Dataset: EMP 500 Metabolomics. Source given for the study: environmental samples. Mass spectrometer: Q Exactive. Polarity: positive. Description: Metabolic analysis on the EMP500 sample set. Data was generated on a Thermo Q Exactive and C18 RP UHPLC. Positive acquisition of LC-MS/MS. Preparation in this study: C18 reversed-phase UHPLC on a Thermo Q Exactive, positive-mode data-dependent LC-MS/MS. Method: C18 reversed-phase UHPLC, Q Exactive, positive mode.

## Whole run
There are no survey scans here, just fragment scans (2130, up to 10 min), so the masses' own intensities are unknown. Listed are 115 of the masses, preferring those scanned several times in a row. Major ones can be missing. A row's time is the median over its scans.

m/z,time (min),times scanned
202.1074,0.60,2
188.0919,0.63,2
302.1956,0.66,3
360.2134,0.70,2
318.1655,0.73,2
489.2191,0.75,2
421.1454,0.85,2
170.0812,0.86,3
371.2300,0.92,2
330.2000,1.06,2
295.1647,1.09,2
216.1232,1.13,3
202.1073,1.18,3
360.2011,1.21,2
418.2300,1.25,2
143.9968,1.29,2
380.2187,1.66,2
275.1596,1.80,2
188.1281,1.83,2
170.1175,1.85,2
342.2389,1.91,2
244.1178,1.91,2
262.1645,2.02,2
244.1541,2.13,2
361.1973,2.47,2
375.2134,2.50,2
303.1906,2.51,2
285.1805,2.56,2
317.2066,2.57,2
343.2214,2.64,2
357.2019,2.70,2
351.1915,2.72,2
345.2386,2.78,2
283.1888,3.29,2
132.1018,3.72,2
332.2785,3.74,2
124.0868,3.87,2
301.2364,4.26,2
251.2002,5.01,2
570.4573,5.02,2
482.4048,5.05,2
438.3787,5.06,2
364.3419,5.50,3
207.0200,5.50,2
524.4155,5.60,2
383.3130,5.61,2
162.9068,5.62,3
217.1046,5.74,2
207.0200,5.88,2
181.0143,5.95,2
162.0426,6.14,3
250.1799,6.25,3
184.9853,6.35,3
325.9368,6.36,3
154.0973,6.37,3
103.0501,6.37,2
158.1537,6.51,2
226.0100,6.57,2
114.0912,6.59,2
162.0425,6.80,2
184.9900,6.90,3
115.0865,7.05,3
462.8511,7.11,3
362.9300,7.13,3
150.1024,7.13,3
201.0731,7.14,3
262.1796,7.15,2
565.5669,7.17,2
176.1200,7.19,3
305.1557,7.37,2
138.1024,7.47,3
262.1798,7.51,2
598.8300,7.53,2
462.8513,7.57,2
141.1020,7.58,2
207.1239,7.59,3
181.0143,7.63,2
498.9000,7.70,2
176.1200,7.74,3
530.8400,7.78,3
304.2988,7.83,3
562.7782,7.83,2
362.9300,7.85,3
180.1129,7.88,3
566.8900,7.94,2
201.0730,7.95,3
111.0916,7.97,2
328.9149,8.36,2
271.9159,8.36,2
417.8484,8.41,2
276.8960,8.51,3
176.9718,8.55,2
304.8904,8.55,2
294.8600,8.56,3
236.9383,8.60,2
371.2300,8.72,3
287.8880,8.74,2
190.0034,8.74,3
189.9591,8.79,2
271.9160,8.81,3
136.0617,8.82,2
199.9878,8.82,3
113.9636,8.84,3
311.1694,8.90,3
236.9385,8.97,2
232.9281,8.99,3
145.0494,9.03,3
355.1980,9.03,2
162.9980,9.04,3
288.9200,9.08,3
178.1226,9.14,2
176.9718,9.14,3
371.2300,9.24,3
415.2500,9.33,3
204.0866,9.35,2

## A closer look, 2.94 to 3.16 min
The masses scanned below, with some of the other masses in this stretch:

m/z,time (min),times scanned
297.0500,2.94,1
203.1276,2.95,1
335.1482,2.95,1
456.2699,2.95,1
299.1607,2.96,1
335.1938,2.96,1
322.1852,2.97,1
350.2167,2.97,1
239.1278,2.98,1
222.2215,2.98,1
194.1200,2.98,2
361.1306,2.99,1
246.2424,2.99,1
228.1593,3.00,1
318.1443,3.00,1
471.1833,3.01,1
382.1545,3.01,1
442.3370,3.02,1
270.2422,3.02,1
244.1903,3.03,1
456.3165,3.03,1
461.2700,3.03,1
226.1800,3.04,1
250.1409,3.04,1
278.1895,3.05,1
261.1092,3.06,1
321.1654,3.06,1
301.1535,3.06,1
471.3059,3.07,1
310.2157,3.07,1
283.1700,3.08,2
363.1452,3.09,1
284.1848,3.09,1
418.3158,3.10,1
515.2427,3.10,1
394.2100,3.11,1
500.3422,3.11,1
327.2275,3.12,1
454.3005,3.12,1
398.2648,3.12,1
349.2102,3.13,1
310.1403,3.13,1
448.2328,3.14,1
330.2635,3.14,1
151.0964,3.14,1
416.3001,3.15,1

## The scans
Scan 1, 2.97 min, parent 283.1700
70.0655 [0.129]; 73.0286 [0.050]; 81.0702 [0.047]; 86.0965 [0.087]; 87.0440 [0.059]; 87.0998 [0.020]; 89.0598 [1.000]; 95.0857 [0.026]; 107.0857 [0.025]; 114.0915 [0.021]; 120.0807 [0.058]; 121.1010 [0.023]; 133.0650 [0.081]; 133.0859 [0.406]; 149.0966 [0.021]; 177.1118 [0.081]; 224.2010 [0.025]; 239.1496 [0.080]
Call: Small ions: 120.0807 C8H10N+, 89.0598 C4H9O2+, 87.0440 C4H7O2+, 86.0965 C5H12N+, 70.0655 C4H8N+. Possible markers: 89.0598 (polyethylene glycol unit).

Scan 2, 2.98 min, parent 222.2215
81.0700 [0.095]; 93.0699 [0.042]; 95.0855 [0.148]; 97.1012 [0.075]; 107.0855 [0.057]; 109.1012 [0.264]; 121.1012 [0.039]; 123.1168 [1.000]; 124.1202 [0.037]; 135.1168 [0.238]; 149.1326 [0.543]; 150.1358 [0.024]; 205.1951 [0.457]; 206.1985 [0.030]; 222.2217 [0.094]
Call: Composition C15H28N+; not identified further.
Peak assignments: 81.0700 C6H9+ (C9H19N lost); 93.0699 C7H9+ (C8H19N lost); 95.0855 C7H11+ (C8H17N lost); 97.1012 C7H13+ (C8H15N lost); 107.0855 C8H11+ (C7H17N lost); 109.1012 C8H13+ (C7H15N lost); 123.1168 C9H15+ (C6H13N lost); 135.1168 C10H15+ (C5H13N lost); 149.1326 C11H17+ (C4H11N lost); 205.1951 C15H25+ (NH3 lost); 222.2217 C15H28N+ precursor

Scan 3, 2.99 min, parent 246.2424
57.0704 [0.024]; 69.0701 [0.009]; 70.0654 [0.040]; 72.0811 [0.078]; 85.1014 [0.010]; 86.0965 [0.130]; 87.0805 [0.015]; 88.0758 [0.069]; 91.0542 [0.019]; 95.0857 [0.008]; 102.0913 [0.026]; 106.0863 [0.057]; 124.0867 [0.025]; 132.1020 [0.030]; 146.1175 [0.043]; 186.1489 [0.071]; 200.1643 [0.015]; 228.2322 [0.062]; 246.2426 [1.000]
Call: Composition C14H32NO2+; not identified further.
Peak assignments: 57.0704 C4H9+ (C10H23NO2 lost); 69.0701 C5H9+; 85.1014 C6H13+ (C8H19NO2 lost); 87.0805 C5H11O+ (C9H21NO lost); 95.0857 C7H11+; 228.2322 C14H30NO+ (H2O lost); 246.2426 C14H32NO2+ precursor

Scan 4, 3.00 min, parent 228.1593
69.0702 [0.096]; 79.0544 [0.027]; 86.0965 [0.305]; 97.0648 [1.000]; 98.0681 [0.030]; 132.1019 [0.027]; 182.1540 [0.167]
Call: Ion C12H22NO3+, likely [M+H]+ of C12H21NO3; structure open.
Peak assignments: 69.0702 C5H9+ (C7H13NO3 lost); 86.0965 C5H12N+ (C7H10O3 lost); 97.0648 C6H9O+ (C6H13NO2 lost); 182.1540 C11H20NO+ (CH2O2 lost)
Ranked candidates for C12H21NO3 [M+H]+: 0.07 2-(cyclopentanecarbonylamino)-4-methylpentanoic acid, CC(C)CC(NC(=O)C1CCCC1)C(=O)O; 0.05 2-(hex-5-enoylamino)-3-methylpentanoic acid, C=CCCCC(=O)NC(C(=O)O)C(C)CC (in silico); 0.04 CC(C)CC(NC(=O)C1CC1(C)C)C(=O)O; 0.03 2-(hex-2-enoylamino)-4-methylpentanoic acid, CCCC=CC(=O)NC(CC(C)C)C(=O)O (in silico); 0.03 CC=C(C)CC(=O)NC(C(=O)O)C(C)CC (in silico); 0.78 not listed

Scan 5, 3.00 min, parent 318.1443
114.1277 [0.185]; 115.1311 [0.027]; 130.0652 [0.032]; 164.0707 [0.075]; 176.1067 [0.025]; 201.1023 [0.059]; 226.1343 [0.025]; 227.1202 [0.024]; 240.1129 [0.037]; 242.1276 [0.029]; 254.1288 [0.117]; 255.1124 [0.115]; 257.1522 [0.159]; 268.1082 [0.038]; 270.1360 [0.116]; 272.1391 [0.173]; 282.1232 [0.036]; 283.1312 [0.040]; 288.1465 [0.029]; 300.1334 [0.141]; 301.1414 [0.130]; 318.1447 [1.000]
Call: Ion C16H20N3O4+, likely [M+H]+ of C16H19N3O4; structure open.
Peak assignments: 130.0652 C9H8N+ (C7H12N2O4 lost); 164.0707 C9H10NO2+ (C7H10N2O2 lost); 176.1067 C11H14NO+ (C5H6N2O3 lost); 201.1023 C12H13N2O+ (C4H7NO3 lost); 226.1343 C14H16N3+ (C2H4O4 lost); 240.1129 C14H14N3O+ (C2H6O3 lost); 242.1276 C14H16N3O+ (C2H4O3 lost); 254.1288 C15H16N3O+ (CH2O2 + H2O lost); 255.1124 C15H15N2O2+ (CH5NO2 lost); 257.1522 C15H19N3O+•; 268.1082 C15H14N3O2+; 272.1391 C15H18N3O2+ (CH2O2 lost); 282.1232 C16H16N3O2+ (2 H2O lost); 283.1312 C16H17N3O2+•; 300.1334 C16H18N3O3+ (H2O lost); 301.1414 C16H19N3O3+•; 318.1447 C16H20N3O4+ precursor

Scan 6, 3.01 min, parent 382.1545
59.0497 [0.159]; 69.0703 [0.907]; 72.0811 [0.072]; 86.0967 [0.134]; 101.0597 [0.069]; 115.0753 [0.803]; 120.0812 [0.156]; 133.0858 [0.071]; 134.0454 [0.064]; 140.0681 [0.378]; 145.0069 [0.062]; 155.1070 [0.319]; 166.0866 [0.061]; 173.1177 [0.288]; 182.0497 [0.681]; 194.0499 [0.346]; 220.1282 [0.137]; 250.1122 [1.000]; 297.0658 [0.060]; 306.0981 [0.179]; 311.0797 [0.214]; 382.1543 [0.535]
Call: Ion C16H24N5O4S+, likely [M+H]+ of C16H23N5O4S; structure open. Likely class: Purine nucleosides.
Peak assignments: 59.0497 C3H7O+; 69.0703 C5H9+; 72.0811 C4H10N+; 86.0967 C5H12N+; 101.0597 C5H9O2+; 115.0753 C6H11O2+; 120.0812 C8H10N+; 145.0069 C4H5N2O2S+; 155.1070 C9H15O2+; 166.0866 C9H12NO2+; 173.1177 C9H17O3+; 182.0497 C6H8N5S+; 194.0499 C7H8N5S+ (C9H16O4 lost); 250.1122 C11H16N5S+ (C5H8O4 lost); 297.0658 C11H13N4O4S+ (C5H11N lost); 311.0797 C12H15N4O4S+ (C4H9N lost); 382.1543 C16H24N5O4S+ precursor
Ranked candidates for C16H23N5O4S [M+H]+: 0.38 CSc1nc(NCC=C(C)C)c2ncn(C3OC(CO)C(O)C3O)c2n1; 0.08 CSc1nc2c(NCC=C(C)C)ncnc2n1C1OC(CO)C(O)C1O; 0.07 C=C(C)CCNc1nc(SC)nc2c1ncn2C1OC(CO)C(O)C1O; 0.47 not listed

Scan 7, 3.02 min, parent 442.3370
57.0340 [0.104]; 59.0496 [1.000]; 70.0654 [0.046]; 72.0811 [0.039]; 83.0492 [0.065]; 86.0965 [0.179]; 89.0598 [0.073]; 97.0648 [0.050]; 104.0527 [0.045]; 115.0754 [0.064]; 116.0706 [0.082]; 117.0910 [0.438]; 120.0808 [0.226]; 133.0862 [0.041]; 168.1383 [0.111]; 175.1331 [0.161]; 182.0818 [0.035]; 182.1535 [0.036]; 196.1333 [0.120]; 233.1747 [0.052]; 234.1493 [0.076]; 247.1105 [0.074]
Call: Composition C21H48NO8+; not identified further. Likely class: Organooxygen compounds.
Peak assignments: 57.0340 C3H5O+; 59.0496 C3H7O+; 83.0492 C5H7O+; 89.0598 C4H9O2+; 97.0648 C6H9O+; 115.0754 C6H11O2+; 117.0910 C6H13O2+; 133.0862 C6H13O3+; 168.1383 C10H18NO+; 175.1331 C9H19O3+; 196.1333 C11H18NO2+; 233.1747 C12H25O4+; 234.1493 C14H20NO2+

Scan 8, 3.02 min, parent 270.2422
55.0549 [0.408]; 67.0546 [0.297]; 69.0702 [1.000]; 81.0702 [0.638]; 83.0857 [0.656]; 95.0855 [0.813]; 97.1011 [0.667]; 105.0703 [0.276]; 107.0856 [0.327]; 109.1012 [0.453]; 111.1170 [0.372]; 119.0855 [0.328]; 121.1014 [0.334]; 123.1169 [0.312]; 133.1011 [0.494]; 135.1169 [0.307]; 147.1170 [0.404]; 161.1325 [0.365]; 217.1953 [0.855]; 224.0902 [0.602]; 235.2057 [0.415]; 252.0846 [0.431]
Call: Composition C16H32NO2+; not identified further.
Peak assignments: 55.0549 C4H7+; 67.0546 C5H7+; 69.0702 C5H9+; 81.0702 C6H9+ (C10H23NO2 lost); 83.0857 C6H11+ (C10H21NO2 lost); 95.0855 C7H11+ (C9H21NO2 lost); 97.1011 C7H13+ (C9H19NO2 lost); 105.0703 C8H9+; 107.0856 C8H11+; 109.1012 C8H13+ (C8H19NO2 lost); 111.1170 C8H15+ (C8H17NO2 lost); 119.0855 C9H11+; 121.1014 C9H13+; 123.1169 C9H15+ (C7H17NO2 lost); 133.1011 C10H13+; 135.1169 C10H15+; 147.1170 C11H15+; 217.1953 C16H25+ (2 H2O + NH3 lost); 235.2057 C16H27O+ (H2O + NH3 lost)

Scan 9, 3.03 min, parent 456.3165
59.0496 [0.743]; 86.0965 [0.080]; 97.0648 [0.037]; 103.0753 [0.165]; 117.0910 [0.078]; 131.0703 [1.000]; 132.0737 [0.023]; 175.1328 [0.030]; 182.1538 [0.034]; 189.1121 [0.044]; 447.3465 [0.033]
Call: Ion C21H46NO9+, likely [M+NH4]+ of C21H42O9; structure open.
Peak assignments: 59.0496 C3H7O+; 103.0753 C5H11O2+; 117.0910 C6H13O2+; 131.0703 C6H11O3+; 189.1121 C9H17O4+
Ranked candidates for C21H42O9 [M+NH4]+: 0.15 CC(O)COC(C)COC(C)COC(C)COC(C)COC(C)COC(C)C(=O)O (in silico); 0.05 CC(O)COC(C)COC(C)COC(C)COC(C)COC(C)COCCC(=O)O; 0.80 not listed

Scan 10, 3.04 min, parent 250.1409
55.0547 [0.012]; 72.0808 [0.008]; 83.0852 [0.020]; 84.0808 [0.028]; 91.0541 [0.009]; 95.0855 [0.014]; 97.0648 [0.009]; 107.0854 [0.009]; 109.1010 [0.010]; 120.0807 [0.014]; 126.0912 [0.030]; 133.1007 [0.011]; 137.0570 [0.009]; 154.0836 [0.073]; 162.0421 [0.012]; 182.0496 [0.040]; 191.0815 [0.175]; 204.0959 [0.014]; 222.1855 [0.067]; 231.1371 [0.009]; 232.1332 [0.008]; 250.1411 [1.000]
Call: Comes out with scan 4, and the two masses fit one molecule, C12H21NO3, as [M+H]+ there and [M+Na]+ here. The ion is then C12H21NNaO3+.

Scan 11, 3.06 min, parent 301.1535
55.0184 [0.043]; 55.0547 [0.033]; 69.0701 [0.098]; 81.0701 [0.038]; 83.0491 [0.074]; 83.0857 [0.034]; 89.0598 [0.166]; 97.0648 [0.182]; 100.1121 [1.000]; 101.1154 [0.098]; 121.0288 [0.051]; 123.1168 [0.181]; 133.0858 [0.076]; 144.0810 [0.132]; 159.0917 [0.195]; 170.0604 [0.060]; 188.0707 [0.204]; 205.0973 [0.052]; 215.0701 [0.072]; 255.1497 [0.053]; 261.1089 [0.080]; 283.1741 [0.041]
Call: Tentative composition C17H21N2O3+.
Peak assignments: 55.0184 C3H3O+; 69.0701 C5H9+; 83.0491 C5H7O+; 97.0648 C6H9O+; 100.1121 C6H14N+; 121.0288 C7H5O2+ (C10H16N2O lost); 123.1168 C9H15+ (C8H6N2O3 lost); 144.0810 C10H10N+ (C7H11NO3 lost); 159.0917 C10H11N2+ (C7H10O3 lost); 170.0604 C11H8NO+ (C6H13NO2 lost); 188.0707 C11H10NO2+ (C6H11NO lost); 205.0973 C11H13N2O2+ (C6H8O lost); 215.0701 C13H11O3+ (C4H10N2 lost); 255.1497 C16H19N2O+ (CH2O2 lost)

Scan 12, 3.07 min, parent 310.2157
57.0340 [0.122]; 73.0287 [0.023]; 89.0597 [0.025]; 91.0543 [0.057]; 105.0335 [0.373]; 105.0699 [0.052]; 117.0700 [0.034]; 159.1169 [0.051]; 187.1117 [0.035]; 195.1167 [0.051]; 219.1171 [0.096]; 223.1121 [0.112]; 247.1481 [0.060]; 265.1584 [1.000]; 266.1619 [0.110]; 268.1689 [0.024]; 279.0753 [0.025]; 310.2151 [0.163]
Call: Composition C21H28NO+; not identified further. Likely class: Benzene and substituted derivatives.
Peak assignments: 57.0340 C3H5O+; 91.0543 C7H7+; 105.0335 C7H5O+; 105.0699 C8H9+; 159.1169 C12H15+ (C9H13NO lost); 195.1167 C15H15+ (C6H13NO lost); 223.1121 C16H15O+ (C5H13N lost); 247.1481 C19H19+; 265.1584 C19H21O+ (C2H7N lost); 310.2151 C21H28NO+ precursor

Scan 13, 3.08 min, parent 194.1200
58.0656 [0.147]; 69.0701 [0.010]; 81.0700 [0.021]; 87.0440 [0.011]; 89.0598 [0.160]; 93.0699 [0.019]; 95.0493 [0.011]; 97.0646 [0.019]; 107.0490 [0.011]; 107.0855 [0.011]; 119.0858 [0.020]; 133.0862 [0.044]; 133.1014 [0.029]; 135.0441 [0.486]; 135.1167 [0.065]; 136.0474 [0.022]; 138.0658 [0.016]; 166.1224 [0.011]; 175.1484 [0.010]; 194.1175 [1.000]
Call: Ion C11H16NO2+, likely [M+H]+ of C11H15NO2; structure open.
Peak assignments: 58.0656 C3H8N+ (C8H8O2 lost); 81.0700 C6H9+ (C5H7NO2 lost); 119.0858 C9H11+ (C2H5NO2 lost); 133.1014 C10H13+ (CH3NO2 lost); 135.0441 C8H7O2+ (C3H9N lost); 135.1167 C10H15+ (CHNO2 lost); 194.1175 C11H16NO2+ precursor
Ranked candidates for C11H15NO2 [M+H]+: 0.20 Butyl 4-aminobenzoate, CCCCOC(=O)c1ccc(N)cc1; 0.04 pentyl pyridine-4-carboxylate, CCCCCOC(=O)c1ccncc1; 0.76 not listed

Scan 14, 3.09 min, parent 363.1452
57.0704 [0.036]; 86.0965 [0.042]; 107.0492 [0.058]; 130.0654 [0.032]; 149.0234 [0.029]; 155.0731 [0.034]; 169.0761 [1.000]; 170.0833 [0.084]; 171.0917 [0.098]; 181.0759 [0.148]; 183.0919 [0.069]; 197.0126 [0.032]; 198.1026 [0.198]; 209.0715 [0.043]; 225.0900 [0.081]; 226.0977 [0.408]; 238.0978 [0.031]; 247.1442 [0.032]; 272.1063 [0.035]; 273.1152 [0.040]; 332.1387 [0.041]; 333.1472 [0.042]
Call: Composition C20H19N4O3+; not identified further.
Peak assignments: 107.0492 C7H7O+; 169.0761 C11H9N2+ (C9H10N2O3 lost); 171.0917 C11H11N2+ (C9H8N2O3 lost); 181.0759 C12H9N2+ (C8H10N2O3 lost); 183.0919 C12H11N2+ (C8H8N2O3 lost); 198.1026 C12H12N3+ (C8H7NO3 lost); 209.0715 C13H9N2O+ (C7H10N2O2 lost); 226.0977 C13H12N3O+ (C7H7NO2 lost)

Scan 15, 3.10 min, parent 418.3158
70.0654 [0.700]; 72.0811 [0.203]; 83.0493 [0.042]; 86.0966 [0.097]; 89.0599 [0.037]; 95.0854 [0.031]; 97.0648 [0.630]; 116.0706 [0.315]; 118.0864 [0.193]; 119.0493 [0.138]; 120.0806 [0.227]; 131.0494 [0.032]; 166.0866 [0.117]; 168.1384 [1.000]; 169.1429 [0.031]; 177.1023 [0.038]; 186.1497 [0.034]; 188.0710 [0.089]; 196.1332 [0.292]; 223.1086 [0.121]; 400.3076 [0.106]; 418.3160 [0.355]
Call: Tentative composition C22H44NO6+.
Peak assignments: 70.0654 C4H8N+; 72.0811 C4H10N+; 83.0493 C5H7O+; 86.0966 C5H12N+; 97.0648 C6H9O+; 116.0706 C5H10NO2+; 118.0864 C5H12NO2+; 119.0493 C8H7O+; 120.0806 C8H10N+; 166.0866 C9H12NO2+; 168.1384 C10H18NO+; 196.1332 C11H18NO2+; 400.3076 C22H42NO5+ (H2O lost); 418.3160 C22H44NO6+ precursor

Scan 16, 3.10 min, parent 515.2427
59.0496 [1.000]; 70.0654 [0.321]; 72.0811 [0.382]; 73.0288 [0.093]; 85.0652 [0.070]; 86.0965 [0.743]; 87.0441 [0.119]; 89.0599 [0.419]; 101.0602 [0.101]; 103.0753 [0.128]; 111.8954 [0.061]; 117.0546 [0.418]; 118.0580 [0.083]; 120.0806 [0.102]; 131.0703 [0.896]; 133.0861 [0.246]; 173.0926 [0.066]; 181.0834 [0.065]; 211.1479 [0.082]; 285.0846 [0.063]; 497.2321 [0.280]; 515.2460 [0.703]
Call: Losses from the precursor: H2O to 497.2321. Candidate ion formulas, none certain: C20H39N2O13+, score 0.53. If right, neutral C20H38N2O13, [M+H]+. Assuming C20H39N2O13+: peaks explained: 497.2321 C20H37N2O12+, 211.1479 C16H19+, 173.0926 C7H13N2O3+, 133.0861 C6H13O3+, 131.0703 C6H11O3+, 120.0806 C8H10N+, 117.0546 C5H9O3+, 103.0753 C5H11O2+, 101.0602 C5H9O2+, 89.0599 C4H9O2+, 87.0441 C4H7O2+, 86.0965 C5H12N+, 85.0652 C5H9O+, 73.0288 C3H5O2+, 72.0811 C4H10N+, 70.0654 C4H8N+, 59.0496 C3H7O+.

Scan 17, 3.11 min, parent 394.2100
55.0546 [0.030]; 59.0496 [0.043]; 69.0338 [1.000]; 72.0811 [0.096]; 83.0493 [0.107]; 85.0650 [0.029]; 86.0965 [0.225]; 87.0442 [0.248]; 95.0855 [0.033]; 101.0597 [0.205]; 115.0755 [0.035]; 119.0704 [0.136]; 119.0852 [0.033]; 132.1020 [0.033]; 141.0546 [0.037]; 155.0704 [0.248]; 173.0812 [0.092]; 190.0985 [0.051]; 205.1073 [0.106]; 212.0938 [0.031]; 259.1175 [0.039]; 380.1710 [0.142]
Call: Composition C17H32NO9+; not identified further. Likely class: Carboxylic acids and derivatives.
Peak assignments: 59.0496 C3H7O+; 69.0338 C4H5O+; 83.0493 C5H7O+; 87.0442 C4H7O2+; 101.0597 C5H9O2+; 119.0704 C5H11O3+; 155.0704 C8H11O3+; 173.0812 C8H13O4+; 205.1073 C9H17O5+ (C8H15NO4 lost)

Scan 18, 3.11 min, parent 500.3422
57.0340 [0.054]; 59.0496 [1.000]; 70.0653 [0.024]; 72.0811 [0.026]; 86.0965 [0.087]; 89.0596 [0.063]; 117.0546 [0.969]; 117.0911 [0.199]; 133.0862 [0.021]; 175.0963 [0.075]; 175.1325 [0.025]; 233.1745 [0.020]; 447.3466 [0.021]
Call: Ion C23H50NO10+, likely [M+NH4]+ of C23H46O10; structure open.
Peak assignments: 57.0340 C3H5O+; 59.0496 C3H7O+; 89.0596 C4H9O2+; 117.0546 C5H9O3+; 117.0911 C6H13O2+; 175.0963 C8H15O4+
Ranked candidates for C23H46O10 [M+NH4]+: 0.14 CC(O)COC(C)COC(C)COC(C)COC(C)COC(C)COC(C)COCC(=O)O (in silico); 0.04 CC(CO)OCC(C)OCC(C)OCC(C)OCC(C)OCC(C)OCC(C)OCC(=O)O (in silico); 0.82 not listed

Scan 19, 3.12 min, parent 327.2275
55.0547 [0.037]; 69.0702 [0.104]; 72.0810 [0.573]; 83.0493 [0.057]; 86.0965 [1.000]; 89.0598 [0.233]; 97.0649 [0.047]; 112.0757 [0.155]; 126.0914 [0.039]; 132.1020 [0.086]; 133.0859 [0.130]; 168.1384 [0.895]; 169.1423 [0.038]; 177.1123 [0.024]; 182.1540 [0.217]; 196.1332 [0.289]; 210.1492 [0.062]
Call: Ion C17H31N2O4+, likely [M+H]+ of C17H30N2O4; structure open. Likely class: Carboxylic acids and derivatives.
Peak assignments: 69.0702 C5H9+; 72.0810 C4H10N+; 83.0493 C5H7O+; 86.0965 C5H12N+; 97.0649 C6H9O+; 112.0757 C6H10NO+; 132.1020 C6H14NO2+ (C11H17NO2 lost); 168.1384 C10H18NO+ (C7H13NO3 lost); 182.1540 C11H20NO+ (C6H11NO3 lost); 196.1332 C11H18NO2+ (C6H13NO2 lost); 210.1492 C12H20NO2+ (C5H11NO2 lost)

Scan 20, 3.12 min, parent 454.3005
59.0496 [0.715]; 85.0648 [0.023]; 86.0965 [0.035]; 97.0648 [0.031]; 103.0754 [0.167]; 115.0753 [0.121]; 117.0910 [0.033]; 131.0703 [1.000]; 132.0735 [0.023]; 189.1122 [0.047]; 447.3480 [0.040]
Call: Tentative composition C21H44NO9+.
Peak assignments: 59.0496 C3H7O+; 103.0754 C5H11O2+; 115.0753 C6H11O2+; 131.0703 C6H11O3+; 189.1122 C9H17O4+

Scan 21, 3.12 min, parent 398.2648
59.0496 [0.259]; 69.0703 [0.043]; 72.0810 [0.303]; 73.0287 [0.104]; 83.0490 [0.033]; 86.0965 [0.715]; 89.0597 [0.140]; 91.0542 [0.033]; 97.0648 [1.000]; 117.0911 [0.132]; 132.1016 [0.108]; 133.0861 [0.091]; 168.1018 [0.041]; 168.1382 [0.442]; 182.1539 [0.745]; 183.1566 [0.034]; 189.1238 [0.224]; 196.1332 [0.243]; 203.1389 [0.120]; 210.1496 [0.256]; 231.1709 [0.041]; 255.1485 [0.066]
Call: Ion C20H36N3O5+, likely [M+H]+ of C20H35N3O5; structure open.
Peak assignments: 59.0496 C3H7O+; 69.0703 C5H9+; 72.0810 C4H10N+; 73.0287 C3H5O2+; 86.0965 C5H12N+; 97.0648 C6H9O+; 117.0911 C6H13O2+; 132.1016 C6H14NO2+; 168.1018 C9H14NO2+; 168.1382 C10H18NO+; 182.1539 C11H20NO+; 189.1238 C8H17N2O3+; 196.1332 C11H18NO2+; 203.1389 C9H19N2O3+ (C11H17NO2 lost); 210.1496 C12H20NO2+ (C8H16N2O3 lost); 231.1709 C11H23N2O3+ (C9H13NO2 lost)

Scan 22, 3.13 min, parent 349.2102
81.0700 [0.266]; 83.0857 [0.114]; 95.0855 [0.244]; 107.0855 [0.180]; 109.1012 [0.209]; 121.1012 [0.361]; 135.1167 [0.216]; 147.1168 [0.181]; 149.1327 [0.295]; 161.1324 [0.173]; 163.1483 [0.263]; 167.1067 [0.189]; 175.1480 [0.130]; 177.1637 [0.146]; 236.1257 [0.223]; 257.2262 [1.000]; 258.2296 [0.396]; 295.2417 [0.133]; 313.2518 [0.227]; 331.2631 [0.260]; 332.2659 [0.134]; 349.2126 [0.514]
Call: Comes out with scan 19, and the two masses fit one molecule, C17H30N2O4, as [M+H]+ there and [M+Na]+ here. Without that clue: Small ions: 163.1483 C12H19+, 161.1324 C12H17+, 149.1327 C11H17+, 147.1168 C11H15+, 135.1167 C10H15+, 121.1012 C9H13+, 109.1012 C8H13+, 107.0855 C8H11+, 95.0855 C7H11+, 83.0857 C6H11+, 81.0700 C6H9+.

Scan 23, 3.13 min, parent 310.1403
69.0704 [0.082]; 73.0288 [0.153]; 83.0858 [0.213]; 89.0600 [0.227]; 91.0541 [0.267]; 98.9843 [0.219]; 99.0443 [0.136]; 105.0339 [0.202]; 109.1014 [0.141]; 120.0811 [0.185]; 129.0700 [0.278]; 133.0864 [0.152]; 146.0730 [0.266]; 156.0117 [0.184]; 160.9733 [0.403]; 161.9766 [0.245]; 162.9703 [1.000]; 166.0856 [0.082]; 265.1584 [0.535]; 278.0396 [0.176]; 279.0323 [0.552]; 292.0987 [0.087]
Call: Small ions: 133.0864 C6H13O3+, 129.0700 C10H9+, 120.0811 C8H10N+, 109.1014 C8H13+, 99.0443 C5H7O2+, 91.0541 C7H7+, 89.0600 C4H9O2+, 83.0858 C6H11+, 73.0288 C3H5O2+, 69.0704 C5H9+. Possible markers: 133.0864 (polyethylene glycol unit), 120.0811 (phenylalanine immonium), 91.0541 (benzyl or tropylium).

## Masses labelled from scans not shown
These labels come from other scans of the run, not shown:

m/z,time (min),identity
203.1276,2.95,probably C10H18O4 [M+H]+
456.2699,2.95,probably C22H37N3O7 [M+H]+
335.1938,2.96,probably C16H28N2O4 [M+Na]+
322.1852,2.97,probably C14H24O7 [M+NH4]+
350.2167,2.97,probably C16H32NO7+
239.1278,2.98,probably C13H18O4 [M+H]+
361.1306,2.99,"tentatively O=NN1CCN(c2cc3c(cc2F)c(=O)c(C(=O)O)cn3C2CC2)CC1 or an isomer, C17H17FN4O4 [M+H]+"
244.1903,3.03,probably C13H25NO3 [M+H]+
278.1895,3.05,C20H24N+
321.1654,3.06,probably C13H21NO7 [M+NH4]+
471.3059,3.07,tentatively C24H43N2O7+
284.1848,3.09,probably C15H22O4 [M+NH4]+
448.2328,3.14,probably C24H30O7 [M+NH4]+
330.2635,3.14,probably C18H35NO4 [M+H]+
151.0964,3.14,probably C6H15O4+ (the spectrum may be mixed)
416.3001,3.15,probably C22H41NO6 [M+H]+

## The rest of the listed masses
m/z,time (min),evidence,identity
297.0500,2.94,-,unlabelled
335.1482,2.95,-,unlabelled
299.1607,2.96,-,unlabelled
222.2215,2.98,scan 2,C15H28N+
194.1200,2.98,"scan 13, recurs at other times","probably C11H15NO2 [M+H]+ (perhaps background, or a peak's tail)"
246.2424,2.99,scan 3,C14H32NO2+
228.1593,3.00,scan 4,probably C12H21NO3 [M+H]+
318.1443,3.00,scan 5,probably C16H19N3O4 [M+H]+
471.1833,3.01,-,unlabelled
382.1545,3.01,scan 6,probably C16H23N5O4S [M+H]+
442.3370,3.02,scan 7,C21H48NO8+
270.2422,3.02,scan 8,C16H32NO2+
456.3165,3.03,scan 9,probably C21H42O9 [M+NH4]+
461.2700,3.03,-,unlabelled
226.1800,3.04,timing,probably [M+H-H2O]+ of the molecule that gives 244.1903 (C13H25NO3)
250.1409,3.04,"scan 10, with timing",probably [M+Na]+ of the molecule that gives 228.1593 (C12H21NO3)
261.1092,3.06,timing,probably [M+Na]+ of the molecule that gives 239.1278 (C13H18O4)
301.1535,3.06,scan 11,tentatively C17H21N2O3+
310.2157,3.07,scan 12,C21H28NO+
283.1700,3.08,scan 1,unlabelled
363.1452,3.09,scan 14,C20H19N4O3+
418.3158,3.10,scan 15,tentatively C22H44NO6+
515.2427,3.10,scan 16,unlabelled
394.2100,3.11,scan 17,C17H32NO9+
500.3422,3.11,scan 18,probably C23H46O10 [M+NH4]+
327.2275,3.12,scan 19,probably C17H30N2O4 [M+H]+
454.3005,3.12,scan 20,tentatively C21H44NO9+
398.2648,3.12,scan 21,probably C20H35N3O5 [M+H]+
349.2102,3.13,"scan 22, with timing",probably [M+Na]+ of the molecule that gives 327.2275 (C17H30N2O4)
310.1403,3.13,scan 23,unlabelled

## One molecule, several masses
- At 2.98 min, 2 masses probably come from one molecule, C13H18O4: 239.1278 [M+H]+ and 261.1092 [M+Na]+.
- At 3.00 min, 2 masses probably come from one molecule, C12H21NO3: 228.1593 [M+H]+ and 250.1409 [M+Na]+.
- At 3.03 min, 2 masses probably come from one molecule, C13H25NO3: 244.1903 [M+H]+ and 226.1800 [M+H-H2O]+.
- At 3.12 min, 2 masses probably come from one molecule, C17H30N2O4: 327.2275 [M+H]+ and 349.2102 [M+Na]+.